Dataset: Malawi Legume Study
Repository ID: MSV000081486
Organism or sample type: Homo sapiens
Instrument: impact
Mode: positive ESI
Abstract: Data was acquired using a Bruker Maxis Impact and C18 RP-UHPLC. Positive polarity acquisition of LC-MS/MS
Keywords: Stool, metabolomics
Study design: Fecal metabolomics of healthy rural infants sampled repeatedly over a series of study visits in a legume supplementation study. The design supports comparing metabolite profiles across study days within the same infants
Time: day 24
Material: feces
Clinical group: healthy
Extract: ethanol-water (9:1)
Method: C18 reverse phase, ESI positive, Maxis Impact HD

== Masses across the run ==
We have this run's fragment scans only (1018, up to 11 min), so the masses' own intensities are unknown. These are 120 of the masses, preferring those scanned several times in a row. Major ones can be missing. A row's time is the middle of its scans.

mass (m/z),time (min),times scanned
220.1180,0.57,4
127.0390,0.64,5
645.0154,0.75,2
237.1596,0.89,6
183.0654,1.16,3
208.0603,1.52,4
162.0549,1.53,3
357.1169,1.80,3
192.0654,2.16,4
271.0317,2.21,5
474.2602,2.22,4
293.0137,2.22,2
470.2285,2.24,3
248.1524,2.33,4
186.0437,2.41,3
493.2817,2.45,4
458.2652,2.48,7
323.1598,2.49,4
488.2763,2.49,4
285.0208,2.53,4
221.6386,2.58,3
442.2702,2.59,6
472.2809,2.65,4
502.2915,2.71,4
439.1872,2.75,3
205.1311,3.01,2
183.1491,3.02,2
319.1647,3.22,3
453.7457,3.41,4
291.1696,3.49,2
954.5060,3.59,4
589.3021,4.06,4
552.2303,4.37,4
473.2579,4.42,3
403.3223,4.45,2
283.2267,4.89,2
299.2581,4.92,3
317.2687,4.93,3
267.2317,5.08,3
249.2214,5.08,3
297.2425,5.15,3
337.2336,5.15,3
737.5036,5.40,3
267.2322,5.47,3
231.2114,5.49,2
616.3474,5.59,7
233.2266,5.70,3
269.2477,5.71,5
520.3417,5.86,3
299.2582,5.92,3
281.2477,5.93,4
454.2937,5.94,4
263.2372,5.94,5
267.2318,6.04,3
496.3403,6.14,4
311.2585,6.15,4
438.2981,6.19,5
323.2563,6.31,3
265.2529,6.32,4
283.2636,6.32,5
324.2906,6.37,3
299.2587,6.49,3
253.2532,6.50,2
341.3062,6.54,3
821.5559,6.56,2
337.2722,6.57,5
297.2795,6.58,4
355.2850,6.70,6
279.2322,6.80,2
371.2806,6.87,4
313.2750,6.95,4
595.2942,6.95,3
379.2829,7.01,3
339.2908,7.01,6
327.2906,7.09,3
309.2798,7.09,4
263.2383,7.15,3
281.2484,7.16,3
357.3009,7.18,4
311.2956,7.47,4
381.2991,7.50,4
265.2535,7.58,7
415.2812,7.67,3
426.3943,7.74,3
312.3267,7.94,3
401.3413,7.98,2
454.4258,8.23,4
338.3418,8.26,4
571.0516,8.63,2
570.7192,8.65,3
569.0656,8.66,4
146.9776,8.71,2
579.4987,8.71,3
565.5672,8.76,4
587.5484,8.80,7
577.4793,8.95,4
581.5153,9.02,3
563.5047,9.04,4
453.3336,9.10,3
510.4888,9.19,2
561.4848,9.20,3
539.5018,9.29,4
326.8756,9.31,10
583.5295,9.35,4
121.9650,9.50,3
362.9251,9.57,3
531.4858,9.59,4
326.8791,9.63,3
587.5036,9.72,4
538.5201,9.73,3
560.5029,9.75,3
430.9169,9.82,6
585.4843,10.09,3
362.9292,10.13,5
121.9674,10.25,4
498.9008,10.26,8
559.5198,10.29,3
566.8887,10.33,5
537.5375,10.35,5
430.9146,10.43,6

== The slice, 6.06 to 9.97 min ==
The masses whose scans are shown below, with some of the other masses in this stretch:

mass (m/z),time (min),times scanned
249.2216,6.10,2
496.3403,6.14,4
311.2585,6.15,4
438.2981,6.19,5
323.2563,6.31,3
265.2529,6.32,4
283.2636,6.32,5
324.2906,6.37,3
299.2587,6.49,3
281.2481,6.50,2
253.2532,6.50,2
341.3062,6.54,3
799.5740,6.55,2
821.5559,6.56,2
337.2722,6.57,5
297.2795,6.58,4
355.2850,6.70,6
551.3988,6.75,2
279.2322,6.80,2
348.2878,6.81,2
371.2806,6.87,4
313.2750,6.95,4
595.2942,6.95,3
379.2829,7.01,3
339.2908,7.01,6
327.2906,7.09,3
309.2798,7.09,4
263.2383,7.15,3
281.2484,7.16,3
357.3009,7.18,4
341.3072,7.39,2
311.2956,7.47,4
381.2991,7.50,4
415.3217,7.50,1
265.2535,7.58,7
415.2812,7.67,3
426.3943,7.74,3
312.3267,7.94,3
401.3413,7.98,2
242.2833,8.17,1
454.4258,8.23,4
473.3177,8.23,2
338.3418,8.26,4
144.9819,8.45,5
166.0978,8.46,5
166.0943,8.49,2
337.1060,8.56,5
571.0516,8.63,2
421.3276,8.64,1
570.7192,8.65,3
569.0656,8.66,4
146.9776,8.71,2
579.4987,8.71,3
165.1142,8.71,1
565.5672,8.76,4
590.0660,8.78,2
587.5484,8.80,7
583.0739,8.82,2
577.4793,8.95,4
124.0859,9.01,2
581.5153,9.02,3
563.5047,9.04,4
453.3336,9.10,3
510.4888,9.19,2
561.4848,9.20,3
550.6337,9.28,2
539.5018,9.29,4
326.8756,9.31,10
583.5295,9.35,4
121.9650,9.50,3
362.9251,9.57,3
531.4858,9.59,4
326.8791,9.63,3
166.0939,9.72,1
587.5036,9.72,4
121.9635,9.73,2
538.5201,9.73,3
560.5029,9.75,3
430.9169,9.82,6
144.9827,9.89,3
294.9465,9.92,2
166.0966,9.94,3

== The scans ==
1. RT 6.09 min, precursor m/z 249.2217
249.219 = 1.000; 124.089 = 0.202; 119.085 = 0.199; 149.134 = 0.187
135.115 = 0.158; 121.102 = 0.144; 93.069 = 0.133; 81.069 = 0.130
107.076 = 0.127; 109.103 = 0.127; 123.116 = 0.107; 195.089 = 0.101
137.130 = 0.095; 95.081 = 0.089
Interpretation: Low-mass fragments fit 119.085 C9H11+, 81.069 C6H9+. No confident formula. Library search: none.

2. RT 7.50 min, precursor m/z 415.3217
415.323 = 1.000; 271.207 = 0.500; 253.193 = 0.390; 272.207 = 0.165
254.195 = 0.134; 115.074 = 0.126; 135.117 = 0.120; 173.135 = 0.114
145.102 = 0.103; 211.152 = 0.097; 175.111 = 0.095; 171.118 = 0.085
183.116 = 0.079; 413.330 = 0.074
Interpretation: The ion is C27H43O3+.

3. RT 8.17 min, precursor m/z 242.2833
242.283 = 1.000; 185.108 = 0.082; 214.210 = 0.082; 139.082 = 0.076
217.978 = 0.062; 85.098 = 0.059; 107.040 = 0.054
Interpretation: The ion is C16H36N+. This scan alone may not settle the call.

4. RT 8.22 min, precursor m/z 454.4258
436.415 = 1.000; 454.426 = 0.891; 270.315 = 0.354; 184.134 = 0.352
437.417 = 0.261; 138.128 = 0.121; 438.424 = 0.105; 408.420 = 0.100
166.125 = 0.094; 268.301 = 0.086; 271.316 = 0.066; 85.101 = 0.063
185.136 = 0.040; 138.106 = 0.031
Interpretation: Tentatively 10-(octadecylamino)-10-oxodecanoic acid, CCCCCCCCCCCCCCCCCCNC(=O)CCCCCCCCC(=O)O or a related isomer (C28H55NO3, [M+H]+). Class: Fatty Acyls.
Peaks: 85.101 = C6H13+; 138.128 = C9H16N+; 184.134 = C10H18NO2+; 268.301 = C18H38N+ (loss of C10H18O3); 270.315 = C18H40N+ (loss of C10H16O3); 408.420 = C27H54NO+ (loss of CH2O2); 436.415 = C28H54NO2+ (loss of H2O); 454.426 = C28H56NO3+ (precursor)

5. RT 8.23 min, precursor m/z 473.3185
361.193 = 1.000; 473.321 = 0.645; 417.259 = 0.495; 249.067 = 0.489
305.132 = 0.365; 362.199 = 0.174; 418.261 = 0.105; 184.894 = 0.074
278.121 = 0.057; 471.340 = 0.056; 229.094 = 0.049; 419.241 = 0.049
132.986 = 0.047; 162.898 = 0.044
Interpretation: Candidate ion formulas, none certain: C28H45N2O2S+ 0.08. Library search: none.

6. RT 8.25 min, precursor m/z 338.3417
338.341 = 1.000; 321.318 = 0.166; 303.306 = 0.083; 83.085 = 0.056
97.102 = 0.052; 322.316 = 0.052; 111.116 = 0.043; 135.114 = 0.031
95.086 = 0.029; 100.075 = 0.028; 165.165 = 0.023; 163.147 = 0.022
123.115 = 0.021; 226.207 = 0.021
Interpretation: The ion is C22H44NO+. This scan alone may not settle the call.

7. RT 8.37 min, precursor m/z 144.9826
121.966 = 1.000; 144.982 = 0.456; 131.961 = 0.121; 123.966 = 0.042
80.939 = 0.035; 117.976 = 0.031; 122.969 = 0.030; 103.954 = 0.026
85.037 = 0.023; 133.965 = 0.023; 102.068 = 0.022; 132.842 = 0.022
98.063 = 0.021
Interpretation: Likely inorganic or metal-containing ion.

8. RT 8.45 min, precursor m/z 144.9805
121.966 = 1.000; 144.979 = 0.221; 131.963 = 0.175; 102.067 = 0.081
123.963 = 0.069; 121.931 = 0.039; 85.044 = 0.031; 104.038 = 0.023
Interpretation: Likely inorganic or metal-containing ion.

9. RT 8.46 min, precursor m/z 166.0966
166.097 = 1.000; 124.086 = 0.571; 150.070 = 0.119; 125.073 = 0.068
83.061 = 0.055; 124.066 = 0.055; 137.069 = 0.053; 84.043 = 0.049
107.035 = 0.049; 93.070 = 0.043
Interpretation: C8H12N3O+; most likely C8H11N3O as [M+H]+. No structure assigned. This scan alone may not settle the call.
Peaks: 83.061 = C4H7N2+ (loss of C4H5NO); 93.070 = C7H9+ (loss of CH3N3O); 124.086 = C6H10N3+ (loss of C2H2O); 166.097 = C8H12N3O+ (precursor)
Candidates for C8H11N3O [M+H]+, with the chance of each: CC(=O)Nc1cnc(C)nc1C (in silico), p=5%; N-(2,5-dimethylpyrimidin-4-yl)acetamide, CC(=O)Nc1nc(C)ncc1C (in silico), p=5%; N-(4,6-dimethylpyrimidin-2-yl)acetamide, CC(=O)Nc1nc(C)cc(C)n1, p=4%; 1-(4,6-dimethyl-1,3,5-triazin-2-yl)propan-2-one, CC(=O)Cc1nc(C)nc(C)n1, p=4%; not listed, p=82%

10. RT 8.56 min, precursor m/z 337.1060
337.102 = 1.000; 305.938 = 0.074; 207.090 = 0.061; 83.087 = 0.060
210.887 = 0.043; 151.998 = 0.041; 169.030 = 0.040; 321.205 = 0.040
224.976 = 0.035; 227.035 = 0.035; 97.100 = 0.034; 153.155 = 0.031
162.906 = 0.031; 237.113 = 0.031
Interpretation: Best ion formula, uncertain: C18H18NaO5+. This scan alone may not settle the call.

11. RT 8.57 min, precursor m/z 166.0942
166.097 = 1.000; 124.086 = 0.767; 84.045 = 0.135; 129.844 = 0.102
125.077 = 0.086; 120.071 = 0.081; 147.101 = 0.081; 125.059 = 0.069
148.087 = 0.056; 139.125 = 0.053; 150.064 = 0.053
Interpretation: Low-mass fragments fit 124.086 C6H10N3+, 84.045 C4H6NO+. No confident formula. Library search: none.

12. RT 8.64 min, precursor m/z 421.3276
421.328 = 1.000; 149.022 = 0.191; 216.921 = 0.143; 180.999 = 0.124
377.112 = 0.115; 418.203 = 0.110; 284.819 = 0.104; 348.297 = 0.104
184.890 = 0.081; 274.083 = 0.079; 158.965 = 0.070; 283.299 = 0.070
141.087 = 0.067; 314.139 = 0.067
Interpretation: Best ion formula, uncertain: C24H46NaO4+. Another ion of the same compound would help confirm this.

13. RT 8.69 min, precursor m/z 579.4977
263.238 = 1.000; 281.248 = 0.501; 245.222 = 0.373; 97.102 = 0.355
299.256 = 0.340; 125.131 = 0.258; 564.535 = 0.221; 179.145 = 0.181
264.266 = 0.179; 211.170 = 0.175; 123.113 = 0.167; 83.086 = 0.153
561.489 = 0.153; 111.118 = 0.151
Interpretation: The ion is C36H67O5+.

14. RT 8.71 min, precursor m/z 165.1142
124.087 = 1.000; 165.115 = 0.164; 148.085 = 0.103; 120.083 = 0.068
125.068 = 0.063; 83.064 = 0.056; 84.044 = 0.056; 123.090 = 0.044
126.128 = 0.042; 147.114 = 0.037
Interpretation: The ion is C8H13N4+. This scan alone may not settle the call.
Peaks: 124.087 = C6H10N3+ (loss of C2H3N)

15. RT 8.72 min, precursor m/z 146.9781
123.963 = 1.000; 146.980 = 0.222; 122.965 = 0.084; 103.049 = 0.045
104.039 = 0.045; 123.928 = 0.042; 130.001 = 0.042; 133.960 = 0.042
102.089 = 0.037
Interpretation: Likely inorganic or metal-containing ion.

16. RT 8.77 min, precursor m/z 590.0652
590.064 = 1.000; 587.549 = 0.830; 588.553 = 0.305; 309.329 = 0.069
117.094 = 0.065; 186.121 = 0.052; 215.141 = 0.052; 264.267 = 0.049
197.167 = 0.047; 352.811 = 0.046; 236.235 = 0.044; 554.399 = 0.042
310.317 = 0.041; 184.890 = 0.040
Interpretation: Likely inorganic or metal-containing ion.

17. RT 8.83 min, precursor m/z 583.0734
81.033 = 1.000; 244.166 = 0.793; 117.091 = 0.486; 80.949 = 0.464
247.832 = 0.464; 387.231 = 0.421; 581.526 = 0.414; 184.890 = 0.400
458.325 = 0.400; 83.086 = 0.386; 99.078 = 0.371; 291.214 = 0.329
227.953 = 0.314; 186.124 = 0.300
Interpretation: Likely inorganic or metal-containing ion. This scan alone may not settle the call.

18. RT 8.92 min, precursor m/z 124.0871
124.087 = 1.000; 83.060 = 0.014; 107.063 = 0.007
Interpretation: The ion is C6H10N3+. Class: Diazines. This scan alone may not settle the call.
Peaks: 83.060 = C4H7N2+ (loss of C2H3N); 124.087 = C6H10N3+ (precursor)

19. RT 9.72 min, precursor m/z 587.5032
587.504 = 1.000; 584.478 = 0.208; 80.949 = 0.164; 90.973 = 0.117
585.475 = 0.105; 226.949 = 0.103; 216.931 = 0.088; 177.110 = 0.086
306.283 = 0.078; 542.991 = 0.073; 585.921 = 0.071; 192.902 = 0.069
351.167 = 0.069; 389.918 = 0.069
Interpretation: Best ion formula, uncertain: C38H67O4+. This scan alone may not settle the call.

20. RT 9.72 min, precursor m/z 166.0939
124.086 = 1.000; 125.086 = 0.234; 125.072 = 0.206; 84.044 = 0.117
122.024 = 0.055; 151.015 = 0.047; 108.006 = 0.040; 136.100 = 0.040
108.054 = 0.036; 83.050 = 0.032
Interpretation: Best ion formula, uncertain: C10H13O2+. What was isolated is the M+1 isotope of that ion.

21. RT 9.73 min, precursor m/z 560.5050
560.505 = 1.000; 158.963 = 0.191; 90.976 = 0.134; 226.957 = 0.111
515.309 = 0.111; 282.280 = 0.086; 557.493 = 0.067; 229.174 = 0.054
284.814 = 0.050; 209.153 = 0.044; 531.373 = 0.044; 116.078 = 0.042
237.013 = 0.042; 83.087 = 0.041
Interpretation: Best ion formula, uncertain: C36H66NO3+. This scan alone may not settle the call.

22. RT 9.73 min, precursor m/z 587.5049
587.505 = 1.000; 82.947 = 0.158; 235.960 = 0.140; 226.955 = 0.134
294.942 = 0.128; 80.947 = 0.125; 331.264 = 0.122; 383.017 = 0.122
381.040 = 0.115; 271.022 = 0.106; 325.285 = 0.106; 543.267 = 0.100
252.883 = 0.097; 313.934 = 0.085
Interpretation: Best ion formula, uncertain: C38H67O4+. This scan alone may not settle the call.

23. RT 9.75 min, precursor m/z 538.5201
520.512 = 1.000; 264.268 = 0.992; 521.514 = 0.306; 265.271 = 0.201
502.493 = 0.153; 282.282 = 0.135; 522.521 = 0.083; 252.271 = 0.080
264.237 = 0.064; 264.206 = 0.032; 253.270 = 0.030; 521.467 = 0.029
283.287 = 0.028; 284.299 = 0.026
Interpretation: Cer 18:1;O2/16:0, C34H67NO3, [M+H]+ (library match). Belongs to ceramide.
Peaks: 264.268 = C18H34N+; 520.512 = C34H66NO2+ (loss of H2O)

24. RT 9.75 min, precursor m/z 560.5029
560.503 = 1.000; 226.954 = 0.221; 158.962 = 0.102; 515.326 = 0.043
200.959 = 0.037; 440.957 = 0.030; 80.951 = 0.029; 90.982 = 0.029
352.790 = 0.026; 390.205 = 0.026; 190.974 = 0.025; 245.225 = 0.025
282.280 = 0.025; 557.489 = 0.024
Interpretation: Elutes with scan 23, and together they fit one molecule, C34H67NO3, as [M+H]+ there and [M+Na]+ here. From this scan alone: Best ion formula, uncertain: C36H66NO3+. This scan alone may not settle the call.

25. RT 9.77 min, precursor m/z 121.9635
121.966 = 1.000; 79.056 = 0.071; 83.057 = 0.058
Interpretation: Likely inorganic or metal-containing ion. This scan alone may not settle the call.

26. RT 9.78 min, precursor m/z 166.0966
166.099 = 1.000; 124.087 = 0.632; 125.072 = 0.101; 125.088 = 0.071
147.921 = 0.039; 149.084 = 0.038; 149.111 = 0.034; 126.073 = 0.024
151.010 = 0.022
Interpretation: C8H12N3O+; most likely C8H11N3O as [M+H]+. No structure assigned. This scan alone may not settle the call.
Peaks: 124.087 = C6H10N3+ (loss of C2H2O); 166.099 = C8H12N3O+ (precursor)

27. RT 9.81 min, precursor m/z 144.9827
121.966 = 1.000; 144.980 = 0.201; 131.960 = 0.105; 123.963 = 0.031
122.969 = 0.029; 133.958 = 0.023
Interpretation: Likely inorganic or metal-containing ion.

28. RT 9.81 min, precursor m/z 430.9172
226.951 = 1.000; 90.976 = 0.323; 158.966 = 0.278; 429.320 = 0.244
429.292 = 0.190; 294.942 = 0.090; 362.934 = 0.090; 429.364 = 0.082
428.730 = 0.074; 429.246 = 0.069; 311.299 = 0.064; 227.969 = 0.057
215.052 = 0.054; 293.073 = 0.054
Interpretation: Likely salt cluster ion.

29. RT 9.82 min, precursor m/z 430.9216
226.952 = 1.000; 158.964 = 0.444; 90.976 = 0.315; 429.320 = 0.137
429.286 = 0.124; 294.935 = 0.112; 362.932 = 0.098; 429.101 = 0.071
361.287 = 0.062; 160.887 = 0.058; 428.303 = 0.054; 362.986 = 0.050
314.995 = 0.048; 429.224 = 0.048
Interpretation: Likely inorganic or metal-containing ion.

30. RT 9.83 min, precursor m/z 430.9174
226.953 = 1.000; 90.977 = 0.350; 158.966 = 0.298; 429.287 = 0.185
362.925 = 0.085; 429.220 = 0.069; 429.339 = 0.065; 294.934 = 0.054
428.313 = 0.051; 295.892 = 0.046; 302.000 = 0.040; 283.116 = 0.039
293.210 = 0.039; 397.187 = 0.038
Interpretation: Likely salt cluster ion.

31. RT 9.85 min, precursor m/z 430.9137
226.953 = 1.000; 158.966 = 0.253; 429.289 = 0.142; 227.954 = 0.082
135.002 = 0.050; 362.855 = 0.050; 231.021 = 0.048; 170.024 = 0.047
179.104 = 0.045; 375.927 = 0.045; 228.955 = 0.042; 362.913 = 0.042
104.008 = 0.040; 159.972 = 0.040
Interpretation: Likely salt cluster ion.

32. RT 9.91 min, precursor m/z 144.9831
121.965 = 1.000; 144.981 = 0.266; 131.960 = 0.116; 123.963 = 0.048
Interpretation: Likely inorganic or metal-containing ion.

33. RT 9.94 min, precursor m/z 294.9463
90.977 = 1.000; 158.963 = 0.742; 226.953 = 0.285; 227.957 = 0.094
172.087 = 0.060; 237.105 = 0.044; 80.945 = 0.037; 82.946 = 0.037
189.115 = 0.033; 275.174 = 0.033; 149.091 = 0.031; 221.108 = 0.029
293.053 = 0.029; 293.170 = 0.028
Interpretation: Likely inorganic or metal-containing ion.

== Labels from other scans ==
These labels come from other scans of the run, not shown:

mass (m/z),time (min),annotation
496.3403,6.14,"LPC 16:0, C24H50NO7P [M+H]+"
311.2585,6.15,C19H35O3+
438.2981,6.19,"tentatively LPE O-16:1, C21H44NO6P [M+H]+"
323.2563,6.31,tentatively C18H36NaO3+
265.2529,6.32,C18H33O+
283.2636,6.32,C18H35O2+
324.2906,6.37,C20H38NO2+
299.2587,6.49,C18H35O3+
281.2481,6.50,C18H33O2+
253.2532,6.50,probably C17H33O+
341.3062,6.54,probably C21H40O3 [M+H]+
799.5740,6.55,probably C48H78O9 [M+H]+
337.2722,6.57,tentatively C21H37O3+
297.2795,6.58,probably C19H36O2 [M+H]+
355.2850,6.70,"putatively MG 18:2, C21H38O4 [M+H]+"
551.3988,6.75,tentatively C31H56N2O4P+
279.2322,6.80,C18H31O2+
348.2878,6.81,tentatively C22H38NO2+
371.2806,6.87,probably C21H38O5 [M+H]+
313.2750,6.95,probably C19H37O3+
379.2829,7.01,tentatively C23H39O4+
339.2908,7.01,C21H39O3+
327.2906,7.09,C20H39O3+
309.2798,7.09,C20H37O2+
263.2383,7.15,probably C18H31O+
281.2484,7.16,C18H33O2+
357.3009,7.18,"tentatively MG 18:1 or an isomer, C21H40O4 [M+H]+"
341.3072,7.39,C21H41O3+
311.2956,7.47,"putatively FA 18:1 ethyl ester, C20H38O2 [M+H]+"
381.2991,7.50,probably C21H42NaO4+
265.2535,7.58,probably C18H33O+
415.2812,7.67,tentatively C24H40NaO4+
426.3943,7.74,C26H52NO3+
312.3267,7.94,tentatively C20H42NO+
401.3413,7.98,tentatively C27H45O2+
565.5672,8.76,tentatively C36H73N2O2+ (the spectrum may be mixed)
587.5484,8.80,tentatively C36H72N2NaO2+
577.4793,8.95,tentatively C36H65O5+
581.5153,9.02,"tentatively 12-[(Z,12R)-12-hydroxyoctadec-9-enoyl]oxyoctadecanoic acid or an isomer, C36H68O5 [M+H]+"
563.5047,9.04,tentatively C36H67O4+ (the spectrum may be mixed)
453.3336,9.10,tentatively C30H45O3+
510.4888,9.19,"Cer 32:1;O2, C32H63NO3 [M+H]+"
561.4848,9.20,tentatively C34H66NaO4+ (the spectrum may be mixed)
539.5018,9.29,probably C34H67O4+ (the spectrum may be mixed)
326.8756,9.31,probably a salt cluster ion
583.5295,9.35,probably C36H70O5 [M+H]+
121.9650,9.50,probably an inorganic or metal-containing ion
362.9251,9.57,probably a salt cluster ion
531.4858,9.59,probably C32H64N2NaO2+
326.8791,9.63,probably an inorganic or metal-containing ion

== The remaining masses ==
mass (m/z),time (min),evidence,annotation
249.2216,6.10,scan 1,no label
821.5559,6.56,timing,probably [M+Na]+ of the molecule that gives 799.5740 (C48H78O9)
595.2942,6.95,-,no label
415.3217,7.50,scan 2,probably C27H43O3+
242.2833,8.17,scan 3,probably C16H36N+
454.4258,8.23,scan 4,"tentatively 10-(octadecylamino)-10-oxodecanoic acid or an isomer, C28H55NO3 [M+H]+, usually a lab contaminant"
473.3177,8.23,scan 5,no label
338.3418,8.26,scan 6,probably C22H44NO+
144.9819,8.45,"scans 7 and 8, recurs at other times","probably an inorganic or metal-containing ion (perhaps background, or a peak's tail)"
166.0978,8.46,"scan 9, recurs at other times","probably C8H11N3O [M+H]+ (perhaps background, or a peak's tail)"
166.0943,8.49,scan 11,no label
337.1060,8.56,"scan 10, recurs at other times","tentatively C18H18NaO5+ (perhaps background, or a peak's tail)"
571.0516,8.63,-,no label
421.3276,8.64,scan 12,tentatively C24H46NaO4+
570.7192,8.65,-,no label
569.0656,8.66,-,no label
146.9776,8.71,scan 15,probably an inorganic or metal-containing ion
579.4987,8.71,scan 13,probably C36H67O5+
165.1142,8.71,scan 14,probably C8H13N4+
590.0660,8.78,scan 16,probably an inorganic or metal-containing ion
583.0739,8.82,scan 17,probably an inorganic or metal-containing ion
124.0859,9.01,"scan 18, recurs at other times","probably C6H10N3+ (perhaps background, or a peak's tail)"
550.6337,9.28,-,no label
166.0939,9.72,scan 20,perhaps an isotope peak of C10H13O2+
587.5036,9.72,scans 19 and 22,tentatively C38H67O4+
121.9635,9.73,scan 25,probably an inorganic or metal-containing ion
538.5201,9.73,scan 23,"putatively Cer 18:1;O2/16:0, C34H67NO3 [M+H]+"
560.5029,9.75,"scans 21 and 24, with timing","tentatively C36H66NO3+, though it may just be [M+Na]+ of the molecule that gives 538.5201 (putatively Cer 18:1;O2/16:0)"
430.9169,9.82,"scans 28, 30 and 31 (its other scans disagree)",probably a salt cluster ion
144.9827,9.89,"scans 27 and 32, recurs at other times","probably an inorganic or metal-containing ion (perhaps background, or a peak's tail)"
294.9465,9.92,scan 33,probably an inorganic or metal-containing ion
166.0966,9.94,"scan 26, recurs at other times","probably C8H11N3O [M+H]+ (perhaps background, or a peak's tail)"

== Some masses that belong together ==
- At 6.55 min, 2 masses probably come from one molecule, C48H78O9: 799.5740 [M+H]+ and 821.5559 [M+Na]+.